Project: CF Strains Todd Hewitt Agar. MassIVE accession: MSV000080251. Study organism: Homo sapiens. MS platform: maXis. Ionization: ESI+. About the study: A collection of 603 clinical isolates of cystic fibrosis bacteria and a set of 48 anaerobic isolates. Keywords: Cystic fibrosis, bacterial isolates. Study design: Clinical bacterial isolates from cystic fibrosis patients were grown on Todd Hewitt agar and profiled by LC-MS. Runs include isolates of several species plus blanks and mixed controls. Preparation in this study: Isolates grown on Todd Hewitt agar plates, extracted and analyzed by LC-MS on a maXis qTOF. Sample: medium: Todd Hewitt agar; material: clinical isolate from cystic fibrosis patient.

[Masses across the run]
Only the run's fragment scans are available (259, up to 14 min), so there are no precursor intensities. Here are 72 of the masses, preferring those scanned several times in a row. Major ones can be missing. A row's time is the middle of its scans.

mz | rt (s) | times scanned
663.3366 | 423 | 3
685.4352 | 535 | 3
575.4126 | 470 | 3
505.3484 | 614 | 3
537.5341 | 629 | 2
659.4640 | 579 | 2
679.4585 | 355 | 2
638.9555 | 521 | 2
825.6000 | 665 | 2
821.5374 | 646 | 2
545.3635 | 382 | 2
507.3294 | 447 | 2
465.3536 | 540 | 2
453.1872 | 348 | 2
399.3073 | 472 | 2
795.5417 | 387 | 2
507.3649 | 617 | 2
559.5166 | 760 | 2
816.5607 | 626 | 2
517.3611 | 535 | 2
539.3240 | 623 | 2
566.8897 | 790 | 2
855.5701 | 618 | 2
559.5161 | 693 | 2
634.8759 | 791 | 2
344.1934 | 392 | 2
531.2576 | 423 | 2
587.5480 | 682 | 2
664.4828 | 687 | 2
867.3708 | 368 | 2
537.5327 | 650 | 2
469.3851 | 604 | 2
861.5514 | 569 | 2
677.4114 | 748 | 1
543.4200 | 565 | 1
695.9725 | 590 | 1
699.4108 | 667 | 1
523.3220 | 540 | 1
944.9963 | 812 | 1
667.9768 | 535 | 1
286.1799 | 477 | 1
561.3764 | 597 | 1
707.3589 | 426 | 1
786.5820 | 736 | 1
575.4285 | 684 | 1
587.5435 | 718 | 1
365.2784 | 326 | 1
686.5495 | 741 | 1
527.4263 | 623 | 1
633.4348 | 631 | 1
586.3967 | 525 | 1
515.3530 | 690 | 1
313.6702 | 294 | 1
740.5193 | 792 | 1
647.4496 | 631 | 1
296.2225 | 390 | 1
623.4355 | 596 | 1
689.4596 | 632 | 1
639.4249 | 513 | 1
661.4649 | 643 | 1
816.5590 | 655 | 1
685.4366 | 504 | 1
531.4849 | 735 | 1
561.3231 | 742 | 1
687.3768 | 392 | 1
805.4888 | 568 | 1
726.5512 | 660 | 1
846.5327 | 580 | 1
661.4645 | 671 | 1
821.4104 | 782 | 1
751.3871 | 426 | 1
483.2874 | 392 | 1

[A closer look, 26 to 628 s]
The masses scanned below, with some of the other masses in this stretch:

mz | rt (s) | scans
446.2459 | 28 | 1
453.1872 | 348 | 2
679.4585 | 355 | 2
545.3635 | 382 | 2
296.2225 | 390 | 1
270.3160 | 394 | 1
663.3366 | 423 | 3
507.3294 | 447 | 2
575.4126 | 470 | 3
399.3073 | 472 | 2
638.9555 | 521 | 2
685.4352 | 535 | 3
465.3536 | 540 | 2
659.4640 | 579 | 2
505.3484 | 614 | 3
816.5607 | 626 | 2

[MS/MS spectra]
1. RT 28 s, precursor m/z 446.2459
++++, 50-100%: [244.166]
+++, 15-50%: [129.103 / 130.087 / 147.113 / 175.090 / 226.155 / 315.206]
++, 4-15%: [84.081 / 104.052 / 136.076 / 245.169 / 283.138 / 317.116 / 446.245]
Likely formula C19H35N5O5S ([M+H]+, ion C19H36N5O5S+). (p = 0.91). Likely class: Polypeptides.
Structure candidates for C19H35N5O5S [M+H]+, most likely first: 0.21 CSCCC(N)C(=O)NC(C)C(=O)N1CCCC1C(=O)NC(CCCCN)C(=O)O (in silico) | 0.79 none of these
Annotated peaks: 84.081 = C5H10N+ | 104.052 = C4H10NS+ | 129.103 = C6H13N2O+ | 130.087 = C6H12NO2+ | 136.076 = C8H10NO+ | 147.113 = C6H15N2O2+ | 175.090 = C7H15N2OS+ | 226.155 = C11H20N3O2+ | 244.166 = C11H22N3O3+ | 283.138 = C12H19N4O4+ | 317.116 = C13H21N2O5S+ | 446.245 = C19H36N5O5S+ precursor

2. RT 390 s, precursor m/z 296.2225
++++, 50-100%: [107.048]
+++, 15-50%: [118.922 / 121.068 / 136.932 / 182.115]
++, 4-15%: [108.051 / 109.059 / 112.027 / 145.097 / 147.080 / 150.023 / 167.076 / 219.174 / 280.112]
Likely formula C17H29NO3 ([M+H]+, ion C17H30NO3+). Much of the strong signal is not assigned to this ion.

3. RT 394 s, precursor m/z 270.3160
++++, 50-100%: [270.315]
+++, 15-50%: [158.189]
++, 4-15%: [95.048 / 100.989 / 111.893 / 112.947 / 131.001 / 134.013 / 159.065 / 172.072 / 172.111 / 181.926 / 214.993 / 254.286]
Composition C18H40N+; not identified further. (p = 0.91). Likely class: Organonitrogen compounds.
Annotated peaks: 158.189 = C10H24N+ | 270.315 = C18H40N+ precursor

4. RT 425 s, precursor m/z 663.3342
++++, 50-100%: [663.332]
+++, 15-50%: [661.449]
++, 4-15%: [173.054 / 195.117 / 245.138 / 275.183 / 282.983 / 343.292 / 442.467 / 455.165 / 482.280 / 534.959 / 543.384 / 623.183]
Fragments with one fitting formula: 173.054 C6H9N2O4+. No confident formula. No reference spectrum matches.

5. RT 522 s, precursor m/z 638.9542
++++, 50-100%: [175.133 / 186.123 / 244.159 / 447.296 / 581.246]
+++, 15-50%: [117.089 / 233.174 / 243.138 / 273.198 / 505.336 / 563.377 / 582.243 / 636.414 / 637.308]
No confident formula. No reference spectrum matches.

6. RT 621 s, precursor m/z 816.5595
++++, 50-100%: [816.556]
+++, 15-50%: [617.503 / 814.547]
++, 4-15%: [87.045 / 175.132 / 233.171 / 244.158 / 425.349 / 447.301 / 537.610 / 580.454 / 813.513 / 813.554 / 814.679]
Fragments with one fitting formula: 87.045 C4H7O2+. No confident formula. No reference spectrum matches.

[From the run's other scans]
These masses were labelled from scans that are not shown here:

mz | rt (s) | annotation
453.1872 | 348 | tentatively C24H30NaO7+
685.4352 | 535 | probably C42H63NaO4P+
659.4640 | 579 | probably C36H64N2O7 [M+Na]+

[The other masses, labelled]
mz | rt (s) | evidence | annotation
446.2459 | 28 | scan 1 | probably C19H35N5O5S [M+H]+
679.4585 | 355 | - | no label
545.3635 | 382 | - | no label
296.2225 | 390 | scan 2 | probably C17H29NO3 [M+H]+ (the spectrum may be mixed)
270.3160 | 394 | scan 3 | C18H40N+
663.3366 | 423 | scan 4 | no label
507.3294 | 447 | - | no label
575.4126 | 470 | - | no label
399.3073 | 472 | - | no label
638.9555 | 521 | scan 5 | no label
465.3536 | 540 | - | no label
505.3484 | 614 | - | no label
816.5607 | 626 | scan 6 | no label